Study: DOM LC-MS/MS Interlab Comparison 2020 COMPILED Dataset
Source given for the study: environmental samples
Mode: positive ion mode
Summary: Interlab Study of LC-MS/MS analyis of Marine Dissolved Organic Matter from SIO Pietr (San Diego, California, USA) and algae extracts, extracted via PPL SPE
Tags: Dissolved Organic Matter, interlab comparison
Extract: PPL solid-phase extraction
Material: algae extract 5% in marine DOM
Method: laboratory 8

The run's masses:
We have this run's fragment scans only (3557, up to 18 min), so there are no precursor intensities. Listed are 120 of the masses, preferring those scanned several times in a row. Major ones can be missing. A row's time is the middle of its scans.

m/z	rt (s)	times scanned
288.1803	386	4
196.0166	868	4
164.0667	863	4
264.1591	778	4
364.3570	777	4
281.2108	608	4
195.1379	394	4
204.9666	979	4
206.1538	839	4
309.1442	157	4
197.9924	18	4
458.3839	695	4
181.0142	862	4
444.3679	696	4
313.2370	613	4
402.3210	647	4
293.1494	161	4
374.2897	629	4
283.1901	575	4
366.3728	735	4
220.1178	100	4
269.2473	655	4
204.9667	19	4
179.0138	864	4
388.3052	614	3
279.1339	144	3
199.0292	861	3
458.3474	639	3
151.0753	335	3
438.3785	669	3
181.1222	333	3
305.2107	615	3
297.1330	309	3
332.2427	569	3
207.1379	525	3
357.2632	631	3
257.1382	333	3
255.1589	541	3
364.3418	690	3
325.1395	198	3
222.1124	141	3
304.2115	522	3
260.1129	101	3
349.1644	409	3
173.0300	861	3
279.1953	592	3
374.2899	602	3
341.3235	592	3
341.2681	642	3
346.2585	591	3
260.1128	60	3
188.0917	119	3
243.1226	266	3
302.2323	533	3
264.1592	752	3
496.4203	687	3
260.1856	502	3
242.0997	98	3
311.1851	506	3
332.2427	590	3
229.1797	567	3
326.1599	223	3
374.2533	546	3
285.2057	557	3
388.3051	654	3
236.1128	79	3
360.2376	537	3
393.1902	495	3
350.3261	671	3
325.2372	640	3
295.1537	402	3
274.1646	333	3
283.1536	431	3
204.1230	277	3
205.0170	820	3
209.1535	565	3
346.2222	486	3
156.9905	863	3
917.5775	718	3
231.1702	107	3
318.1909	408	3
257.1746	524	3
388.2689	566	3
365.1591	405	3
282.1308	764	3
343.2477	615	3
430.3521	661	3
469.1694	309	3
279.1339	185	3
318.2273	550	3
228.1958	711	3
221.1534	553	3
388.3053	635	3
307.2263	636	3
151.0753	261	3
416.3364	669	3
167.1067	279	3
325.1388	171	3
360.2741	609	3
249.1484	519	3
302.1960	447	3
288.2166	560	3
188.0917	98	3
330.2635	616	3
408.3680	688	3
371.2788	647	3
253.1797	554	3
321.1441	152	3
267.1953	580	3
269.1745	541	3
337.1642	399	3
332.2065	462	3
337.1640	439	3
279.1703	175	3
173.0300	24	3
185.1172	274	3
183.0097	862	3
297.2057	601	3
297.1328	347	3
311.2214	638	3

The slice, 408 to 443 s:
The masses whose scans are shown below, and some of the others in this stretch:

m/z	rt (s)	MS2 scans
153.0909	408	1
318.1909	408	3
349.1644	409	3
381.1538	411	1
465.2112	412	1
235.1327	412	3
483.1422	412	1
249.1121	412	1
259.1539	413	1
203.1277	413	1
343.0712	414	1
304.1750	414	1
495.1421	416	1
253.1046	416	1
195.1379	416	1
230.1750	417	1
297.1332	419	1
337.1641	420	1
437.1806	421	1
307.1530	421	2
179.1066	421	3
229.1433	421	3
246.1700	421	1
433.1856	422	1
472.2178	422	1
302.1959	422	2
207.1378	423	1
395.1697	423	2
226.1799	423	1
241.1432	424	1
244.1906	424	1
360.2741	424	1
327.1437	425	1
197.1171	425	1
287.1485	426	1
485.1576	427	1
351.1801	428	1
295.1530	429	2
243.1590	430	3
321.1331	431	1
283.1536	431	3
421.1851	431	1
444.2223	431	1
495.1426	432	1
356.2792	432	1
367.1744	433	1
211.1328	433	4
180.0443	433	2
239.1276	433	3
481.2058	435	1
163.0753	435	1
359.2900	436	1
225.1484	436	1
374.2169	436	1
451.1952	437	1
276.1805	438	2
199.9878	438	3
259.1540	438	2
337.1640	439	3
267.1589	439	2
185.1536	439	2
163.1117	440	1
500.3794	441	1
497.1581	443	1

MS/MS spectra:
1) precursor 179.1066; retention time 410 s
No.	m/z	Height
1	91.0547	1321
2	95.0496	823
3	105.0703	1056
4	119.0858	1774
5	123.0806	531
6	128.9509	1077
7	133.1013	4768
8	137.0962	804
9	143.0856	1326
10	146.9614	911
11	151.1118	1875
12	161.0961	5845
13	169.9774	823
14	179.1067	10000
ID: Composition C11H15O2+; not identified further.

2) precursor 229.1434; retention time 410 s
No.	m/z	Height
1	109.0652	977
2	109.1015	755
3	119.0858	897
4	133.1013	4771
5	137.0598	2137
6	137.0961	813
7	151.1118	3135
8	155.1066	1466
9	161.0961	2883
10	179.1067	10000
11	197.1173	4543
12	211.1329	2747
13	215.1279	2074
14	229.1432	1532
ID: Fragment formulas: 211.1329 C12H19O3+, 197.1173 C11H17O3+, 179.1067 C11H15O2+, 161.0961 C11H13O+, 151.1118 C10H15O+, 133.1013 C10H13+. Ion C12H21O4+, likely [M+H]+ of C12H20O4; structure open.

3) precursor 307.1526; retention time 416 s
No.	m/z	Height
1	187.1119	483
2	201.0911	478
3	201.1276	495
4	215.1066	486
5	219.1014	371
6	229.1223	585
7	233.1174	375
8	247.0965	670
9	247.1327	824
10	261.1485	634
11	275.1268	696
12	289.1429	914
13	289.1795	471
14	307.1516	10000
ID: Neutral losses: H2O to 289.1429, CH4O to 275.1268, CH2O2 to 261.1485, C2H4O2 to 247.1327. No formula scored well. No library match.

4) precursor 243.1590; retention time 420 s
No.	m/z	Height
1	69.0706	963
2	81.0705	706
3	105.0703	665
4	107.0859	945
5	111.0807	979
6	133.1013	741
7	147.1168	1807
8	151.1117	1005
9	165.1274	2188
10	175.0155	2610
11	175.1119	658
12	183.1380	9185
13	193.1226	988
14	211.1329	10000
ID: Composition C13H23O4+; not identified further.

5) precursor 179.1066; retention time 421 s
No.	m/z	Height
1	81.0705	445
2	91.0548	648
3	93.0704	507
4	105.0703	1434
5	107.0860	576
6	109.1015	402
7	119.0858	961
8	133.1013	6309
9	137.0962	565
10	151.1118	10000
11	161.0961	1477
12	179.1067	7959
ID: Composition C11H15O2+; not identified further.

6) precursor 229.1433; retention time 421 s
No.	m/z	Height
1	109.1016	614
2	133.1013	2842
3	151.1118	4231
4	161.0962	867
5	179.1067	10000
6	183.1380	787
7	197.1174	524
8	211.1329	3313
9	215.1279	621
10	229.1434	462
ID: Fragment formulas: 211.1329 C12H19O3+, 183.1380 C11H19O2+, 179.1067 C11H15O2+, 161.0962 C11H13O+, 151.1118 C10H15O+, 133.1013 C10H13+. Composition C12H21O4+; not identified further.

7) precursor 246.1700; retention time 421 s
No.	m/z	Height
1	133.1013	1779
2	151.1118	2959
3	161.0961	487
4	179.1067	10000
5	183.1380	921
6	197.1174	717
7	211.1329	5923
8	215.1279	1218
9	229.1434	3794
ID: Peaks explained: 229.1434 C12H21O4+, 211.1329 C12H19O3+, 179.1067 C11H15O2+, 151.1118 C10H15O+. Composition C12H24NO4+; not identified further.

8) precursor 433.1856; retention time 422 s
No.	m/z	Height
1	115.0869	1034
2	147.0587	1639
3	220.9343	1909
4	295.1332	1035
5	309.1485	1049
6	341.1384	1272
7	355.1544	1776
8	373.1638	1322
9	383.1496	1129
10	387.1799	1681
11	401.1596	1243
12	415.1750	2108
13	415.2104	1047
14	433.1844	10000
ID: Neutral losses: CH4O to 401.1596. Ion C23H29O8+, likely [M+H]+ of C23H28O8; structure open.
Chance of each structure for C23H28O8 [M+H]+:
- Salvinorin A, COC(=O)C1CC(OC(C)=O)C(=O)C2C1(C)CCC1C(=O)OC(c3ccoc3)CC12C (16%)
- C=C(C)C1CCC2=CC(CC(C)(O)C(OC(C)=O)c3cc(C(=O)OC)c(o3)C1)OC2=O (6%)
- COC(=O)C1=CCC23CCC(C(C)(C=CC=C(C)C(=O)O)OC2=O)C3(C(=O)OC)CC1 (3%)
- none of these (75%)

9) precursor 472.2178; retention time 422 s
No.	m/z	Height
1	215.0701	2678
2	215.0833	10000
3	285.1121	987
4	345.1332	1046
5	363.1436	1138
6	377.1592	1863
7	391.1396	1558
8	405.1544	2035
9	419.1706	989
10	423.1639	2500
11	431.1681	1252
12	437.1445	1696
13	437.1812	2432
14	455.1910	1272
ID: Neutral losses: H2O + NH3 to 437.1812. Composition C22H34NO10+; not identified further. This scan alone may not settle the call.

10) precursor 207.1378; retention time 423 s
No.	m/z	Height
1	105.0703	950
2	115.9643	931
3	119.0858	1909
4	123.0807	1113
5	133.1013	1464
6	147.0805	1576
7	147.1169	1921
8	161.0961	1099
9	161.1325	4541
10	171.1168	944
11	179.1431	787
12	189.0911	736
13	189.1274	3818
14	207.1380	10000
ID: Composition C13H19O2+; not identified further.

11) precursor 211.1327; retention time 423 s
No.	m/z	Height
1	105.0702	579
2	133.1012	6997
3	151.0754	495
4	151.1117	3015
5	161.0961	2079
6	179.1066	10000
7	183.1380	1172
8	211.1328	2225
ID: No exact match. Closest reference: Methyl jasmonate, CCC=CCC1C(=O)CCC1CC(=O)OC ([M+H]+ 225.1485), shifted by -14.0157 (-CH2). (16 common, 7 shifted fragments) That gives C12H18O3 ([M+H]+). Likely change: one CH2 fewer (demethylated form or lower homolog). The link is tentative.

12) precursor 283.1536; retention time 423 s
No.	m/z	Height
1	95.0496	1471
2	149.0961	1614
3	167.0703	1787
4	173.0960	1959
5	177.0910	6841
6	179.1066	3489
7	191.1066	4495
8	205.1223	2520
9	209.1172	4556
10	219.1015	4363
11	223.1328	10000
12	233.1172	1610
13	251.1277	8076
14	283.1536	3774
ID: Fragment formulas: 251.1277 C14H19O4+, 223.1328 C13H19O3+, 219.1015 C13H15O3+, 209.1172 C12H17O3+, 191.1066 C12H15O2+, 177.0910 C11H13O2+. Composition C15H23O5+; not identified further.

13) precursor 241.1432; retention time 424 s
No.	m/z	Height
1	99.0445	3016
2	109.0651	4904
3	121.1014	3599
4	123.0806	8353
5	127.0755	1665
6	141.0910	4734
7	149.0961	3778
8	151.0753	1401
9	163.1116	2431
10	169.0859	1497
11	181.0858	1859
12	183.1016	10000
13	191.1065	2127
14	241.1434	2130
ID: Composition C13H21O4+; not identified further.

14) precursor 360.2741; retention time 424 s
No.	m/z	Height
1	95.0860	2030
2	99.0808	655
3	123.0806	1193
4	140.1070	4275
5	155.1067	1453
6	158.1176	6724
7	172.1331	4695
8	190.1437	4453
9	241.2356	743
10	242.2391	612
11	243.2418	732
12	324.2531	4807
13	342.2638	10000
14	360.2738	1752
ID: Assigned product ions: 342.2638 C19H36NO4+, 324.2531 C19H34NO3+, 190.1437 C9H20NO3+, 172.1331 C9H18NO2+, 158.1176 C8H16NO2+, 140.1070 C8H14NO+. Ion C19H38NO5+, likely [M+H]+ of C19H37NO5; structure open.

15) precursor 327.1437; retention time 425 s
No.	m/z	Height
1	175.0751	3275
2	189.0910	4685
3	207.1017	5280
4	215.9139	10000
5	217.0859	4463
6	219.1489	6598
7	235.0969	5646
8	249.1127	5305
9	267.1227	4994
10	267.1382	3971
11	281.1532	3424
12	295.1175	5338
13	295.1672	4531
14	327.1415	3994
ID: Neutral losses: CH4O to 295.1175, C2H4O2 to 267.1227. Composition C16H23O7+; not identified further.
Chance of each structure for C16H22O7 [M+H]+:
- COCC1=CCC2(C(O)C1=O)C1C(C)COC(=O)C1OC2(C)O (7%)
- COC(=O)C1=CCCC2(C)OC2C2OC(=O)C(C)C2C(O)C1O (4%)
- none of these (89%)

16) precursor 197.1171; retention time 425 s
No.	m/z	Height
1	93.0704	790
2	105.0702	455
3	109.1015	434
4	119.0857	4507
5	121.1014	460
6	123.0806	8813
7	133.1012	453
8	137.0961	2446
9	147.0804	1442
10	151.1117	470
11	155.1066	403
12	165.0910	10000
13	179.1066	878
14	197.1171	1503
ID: Composition C11H17O3+; not identified further.

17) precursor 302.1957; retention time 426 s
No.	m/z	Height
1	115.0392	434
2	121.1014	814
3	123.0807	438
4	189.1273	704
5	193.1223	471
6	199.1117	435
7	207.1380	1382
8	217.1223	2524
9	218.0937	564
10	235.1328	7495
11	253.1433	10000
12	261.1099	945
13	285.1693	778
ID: Assigned ions: 285.1693 C15H25O5+, 253.1433 C14H21O4+, 235.1328 C14H19O3+, 217.1223 C14H17O2+, 207.1380 C13H19O2+, 121.1014 C9H13+. Composition C15H28NO5+; not identified further.

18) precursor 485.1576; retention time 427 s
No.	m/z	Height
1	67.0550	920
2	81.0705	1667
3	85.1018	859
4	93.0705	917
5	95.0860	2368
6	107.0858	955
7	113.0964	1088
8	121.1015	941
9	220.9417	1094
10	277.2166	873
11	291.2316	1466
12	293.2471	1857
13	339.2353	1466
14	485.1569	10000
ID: Fragments with one fitting formula: 121.1015 C9H13+, 113.0964 C7H13O+, 107.0858 C8H11+, 95.0860 C7H11+, 81.0705 C6H9+. No formula scored well. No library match.

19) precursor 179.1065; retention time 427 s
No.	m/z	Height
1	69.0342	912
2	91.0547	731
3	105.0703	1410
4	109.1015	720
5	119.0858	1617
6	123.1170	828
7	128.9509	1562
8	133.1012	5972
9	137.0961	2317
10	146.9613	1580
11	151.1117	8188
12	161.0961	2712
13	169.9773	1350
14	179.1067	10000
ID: Fragment formulas: 161.0961 C11H13O+, 151.1117 C10H15O+, 137.0961 C9H13O+, 133.1012 C10H13+, 119.0858 C9H11+, 105.0703 C8H9+. Composition C11H15O2+; not identified further.

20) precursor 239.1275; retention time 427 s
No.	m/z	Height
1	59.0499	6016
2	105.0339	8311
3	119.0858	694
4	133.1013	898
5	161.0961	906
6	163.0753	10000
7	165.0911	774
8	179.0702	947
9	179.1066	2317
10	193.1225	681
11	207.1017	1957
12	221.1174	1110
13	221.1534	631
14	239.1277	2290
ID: Ion C13H19O4+, likely [M+H]+ of C13H18O4; structure open. Class: Benzene and substituted derivatives.

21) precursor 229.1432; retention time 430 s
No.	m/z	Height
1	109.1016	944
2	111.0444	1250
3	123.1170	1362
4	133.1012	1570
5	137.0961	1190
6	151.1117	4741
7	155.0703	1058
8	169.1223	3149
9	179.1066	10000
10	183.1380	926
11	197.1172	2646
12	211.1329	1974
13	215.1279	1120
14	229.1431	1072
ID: Ion C12H21O4+, likely [M+H]+ of C12H20O4; structure open.

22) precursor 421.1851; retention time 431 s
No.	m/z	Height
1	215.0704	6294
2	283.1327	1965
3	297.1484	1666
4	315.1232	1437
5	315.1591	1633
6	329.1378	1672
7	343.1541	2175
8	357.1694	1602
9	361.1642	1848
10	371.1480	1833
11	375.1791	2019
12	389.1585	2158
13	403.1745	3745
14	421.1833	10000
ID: Neutral losses: C2H4O2 to 361.1642, CH2O2 + H2O to 357.1694. No formula scored well. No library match.

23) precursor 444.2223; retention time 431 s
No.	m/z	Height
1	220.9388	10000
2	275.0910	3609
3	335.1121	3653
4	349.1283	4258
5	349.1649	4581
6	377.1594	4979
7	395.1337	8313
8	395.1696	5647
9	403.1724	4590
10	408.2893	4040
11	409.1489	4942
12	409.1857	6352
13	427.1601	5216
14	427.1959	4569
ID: Neutral losses: H2O + NH3 to 409.1857. Peaks explained: 409.1857 C21H29O8+, 395.1696 C20H27O8+, 377.1594 C20H25O7+. Ion formula probably C21H34NO9+.

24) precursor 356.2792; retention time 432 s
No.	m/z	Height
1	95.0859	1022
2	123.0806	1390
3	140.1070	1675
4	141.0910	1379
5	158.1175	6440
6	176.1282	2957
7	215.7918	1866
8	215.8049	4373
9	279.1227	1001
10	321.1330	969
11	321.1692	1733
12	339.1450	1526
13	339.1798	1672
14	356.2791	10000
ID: Composition C20H38NO4+; not identified further.

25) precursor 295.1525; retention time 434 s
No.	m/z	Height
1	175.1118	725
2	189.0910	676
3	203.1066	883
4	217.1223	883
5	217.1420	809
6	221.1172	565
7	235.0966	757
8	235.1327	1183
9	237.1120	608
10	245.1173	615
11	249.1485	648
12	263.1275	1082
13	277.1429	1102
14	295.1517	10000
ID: Neutral losses: H2O to 277.1429, CH4O to 263.1275, CH2O2 to 249.1485, C2H4O2 to 235.1327. No formula scored well. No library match.

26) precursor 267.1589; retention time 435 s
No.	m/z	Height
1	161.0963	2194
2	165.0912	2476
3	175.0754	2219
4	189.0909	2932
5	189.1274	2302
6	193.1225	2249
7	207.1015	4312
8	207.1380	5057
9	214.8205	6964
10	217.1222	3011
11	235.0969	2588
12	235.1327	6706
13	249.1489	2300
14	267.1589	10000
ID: Neutral losses: H2O to 249.1489, CH4O to 235.1327, C2H4O2 to 207.1380. Composition C15H23O4+; not identified further.

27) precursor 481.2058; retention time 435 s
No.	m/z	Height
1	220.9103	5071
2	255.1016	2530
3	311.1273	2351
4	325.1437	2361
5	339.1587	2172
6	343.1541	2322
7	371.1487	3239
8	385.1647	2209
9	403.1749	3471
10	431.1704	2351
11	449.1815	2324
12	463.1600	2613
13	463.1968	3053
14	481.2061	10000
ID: Neutral losses: H2O to 463.1968, CH4O to 449.1815. Ion formula probably C24H33O10+. Another ion of the same compound would help confirm this.

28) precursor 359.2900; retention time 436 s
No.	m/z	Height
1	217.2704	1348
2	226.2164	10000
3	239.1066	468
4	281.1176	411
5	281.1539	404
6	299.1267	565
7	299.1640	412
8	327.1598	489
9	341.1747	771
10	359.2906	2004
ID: Ion C19H39N2O4+, likely [M+H]+ of C19H38N2O4; structure open.
Chance of each structure for C19H38N2O4 [M+H]+:
- CCCCCCCCCCCC(=O)NCCN(CCO)CCC(=O)O (14%)
- CCCCCCCCCCCC(=O)NCCN(CCO)C(C)C(=O)O (3%)
- none of these (83%)

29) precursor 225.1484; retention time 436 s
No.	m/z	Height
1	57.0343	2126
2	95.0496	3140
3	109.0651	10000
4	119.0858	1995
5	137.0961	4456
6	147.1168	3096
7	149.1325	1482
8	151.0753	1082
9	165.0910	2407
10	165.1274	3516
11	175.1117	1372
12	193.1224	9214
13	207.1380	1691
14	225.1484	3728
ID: Composition C13H21O3+; not identified further.

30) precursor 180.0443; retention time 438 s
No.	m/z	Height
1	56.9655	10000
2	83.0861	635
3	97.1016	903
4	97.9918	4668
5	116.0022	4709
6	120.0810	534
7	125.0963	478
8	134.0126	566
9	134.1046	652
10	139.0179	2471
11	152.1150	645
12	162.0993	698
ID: Likely calcium adduct ion: CaC6H10N3O+.

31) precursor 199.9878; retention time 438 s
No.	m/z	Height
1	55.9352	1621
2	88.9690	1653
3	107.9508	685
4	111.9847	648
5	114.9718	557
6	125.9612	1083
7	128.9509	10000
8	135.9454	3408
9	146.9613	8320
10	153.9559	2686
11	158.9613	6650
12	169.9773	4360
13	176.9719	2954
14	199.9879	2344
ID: Likely inorganic or metal-containing ion.

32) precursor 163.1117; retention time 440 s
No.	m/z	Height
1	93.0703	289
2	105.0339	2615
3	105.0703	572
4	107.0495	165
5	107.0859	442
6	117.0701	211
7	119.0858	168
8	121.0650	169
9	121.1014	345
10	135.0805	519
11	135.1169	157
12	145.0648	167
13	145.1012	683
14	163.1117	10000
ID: Assigned ions: 145.1012 C11H13+, 135.0805 C9H11O+, 105.0703 C8H9+, 105.0339 C7H5O+. Composition C11H15O+; not identified further.

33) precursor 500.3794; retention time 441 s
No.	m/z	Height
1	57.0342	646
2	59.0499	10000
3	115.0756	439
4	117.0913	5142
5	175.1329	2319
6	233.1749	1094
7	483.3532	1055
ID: Neutral losses: NH3 to 483.3532. Likely PPG (8), CC(O)COC(C)COC(C)COC(C)COC(C)COC(C)COC(C)COC(C)CO (C24H50O9, [M+NH4]+). Class: Organooxygen compounds.
Chance of each structure for C24H50O9 [M+NH4]+:
- PPG (8), CC(O)COC(C)COC(C)COC(C)COC(C)COC(C)COC(C)COC(C)CO (72%)
- CC(O)COC(C)COC(C)COC(C)COCC(C)OCC(C)OCC(C)OCC(C)O (6%)
- none of these (22%)

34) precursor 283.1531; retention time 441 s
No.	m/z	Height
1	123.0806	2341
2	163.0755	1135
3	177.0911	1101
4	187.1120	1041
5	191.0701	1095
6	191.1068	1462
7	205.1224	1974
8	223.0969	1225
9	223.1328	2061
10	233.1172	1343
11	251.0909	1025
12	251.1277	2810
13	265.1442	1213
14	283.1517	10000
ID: Neutral losses: H2O to 265.1442, CH4O to 251.1277, C2H4O2 to 223.1328. Fragments with one fitting formula: 123.0806 C8H11O+. Candidate ion formulas, none certain: C15H23O5+ 0.90. The first would be C15H22O5 as [M+H]+. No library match. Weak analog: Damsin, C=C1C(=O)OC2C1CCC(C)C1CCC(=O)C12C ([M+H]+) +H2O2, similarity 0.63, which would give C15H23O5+.

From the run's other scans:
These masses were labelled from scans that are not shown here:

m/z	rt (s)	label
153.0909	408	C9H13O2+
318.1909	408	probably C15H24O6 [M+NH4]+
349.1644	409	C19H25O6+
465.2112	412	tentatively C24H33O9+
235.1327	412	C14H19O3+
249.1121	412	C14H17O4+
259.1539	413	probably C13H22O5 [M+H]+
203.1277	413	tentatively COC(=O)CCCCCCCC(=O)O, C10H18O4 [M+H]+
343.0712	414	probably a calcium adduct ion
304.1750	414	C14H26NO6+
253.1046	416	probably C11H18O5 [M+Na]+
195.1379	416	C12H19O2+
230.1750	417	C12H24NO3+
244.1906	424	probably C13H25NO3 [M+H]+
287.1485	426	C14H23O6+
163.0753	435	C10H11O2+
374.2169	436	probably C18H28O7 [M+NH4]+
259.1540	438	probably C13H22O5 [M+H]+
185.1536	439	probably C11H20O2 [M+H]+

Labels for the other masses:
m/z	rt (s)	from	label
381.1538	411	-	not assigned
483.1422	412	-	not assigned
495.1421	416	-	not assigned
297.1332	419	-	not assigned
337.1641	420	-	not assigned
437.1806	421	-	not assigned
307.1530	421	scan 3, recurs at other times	not assigned (perhaps background, or a peak's tail)
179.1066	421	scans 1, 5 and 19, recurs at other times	C11H15O2+ (perhaps background, or a peak's tail)
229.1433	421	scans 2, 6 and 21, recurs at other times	probably C12H20O4 [M+H]+ (perhaps background, or a peak's tail)
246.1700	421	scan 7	C12H24NO4+
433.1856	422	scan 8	probably C23H28O8 [M+H]+
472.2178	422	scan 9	probably C22H34NO10+
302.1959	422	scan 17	C15H28NO5+
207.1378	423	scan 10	C13H19O2+
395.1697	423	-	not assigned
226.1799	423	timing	probably [M+H-H2O]+ of the molecule that gives 244.1906 (C13H25NO3)
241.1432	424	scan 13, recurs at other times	C13H21O4+ (perhaps background, or a peak's tail)
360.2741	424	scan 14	probably C19H37NO5 [M+H]+
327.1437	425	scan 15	C16H23O7+
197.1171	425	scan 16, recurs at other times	C11H17O3+ (perhaps background, or a peak's tail)
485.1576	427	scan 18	not assigned
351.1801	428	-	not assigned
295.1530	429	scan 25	not assigned
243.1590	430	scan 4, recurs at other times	C13H23O4+ (perhaps background, or a peak's tail)
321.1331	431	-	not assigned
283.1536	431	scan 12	C15H23O5+
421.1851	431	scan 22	not assigned
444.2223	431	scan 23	tentatively C21H34NO9+
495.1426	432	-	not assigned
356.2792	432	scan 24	probably C20H38NO4+
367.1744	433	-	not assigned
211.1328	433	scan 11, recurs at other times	probably C12H18O3 [M+H]+ (perhaps background, or a peak's tail)
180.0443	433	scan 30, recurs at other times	probably a calcium adduct ion (perhaps background, or a peak's tail)
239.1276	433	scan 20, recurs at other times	probably C13H18O4 [M+H]+ (perhaps background, or a peak's tail)
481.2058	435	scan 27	tentatively C24H33O10+
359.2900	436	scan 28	probably C19H38N2O4 [M+H]+
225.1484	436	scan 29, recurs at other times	C13H21O3+ (perhaps background, or a peak's tail)
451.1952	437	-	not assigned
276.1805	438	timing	probably [M+NH4]+ of the molecule that gives 259.1540 (C13H22O5)
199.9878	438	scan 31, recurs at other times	probably an inorganic or metal-containing ion (perhaps background, or a peak's tail)
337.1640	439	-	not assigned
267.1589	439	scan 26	C15H23O4+
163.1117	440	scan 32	C11H15O+
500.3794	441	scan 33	likely PPG (8), C24H50O9 [M+NH4]+, usually a lab contaminant
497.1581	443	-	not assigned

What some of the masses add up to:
- At 424 s, 2 masses probably come from one molecule, C13H25NO3: 244.1906 [M+H]+ and 226.1799 [M+H-H2O]+.
- At 438 s, 2 masses probably come from one molecule, C13H22O5: 259.1540 [M+H]+ and 276.1805 [M+NH4]+.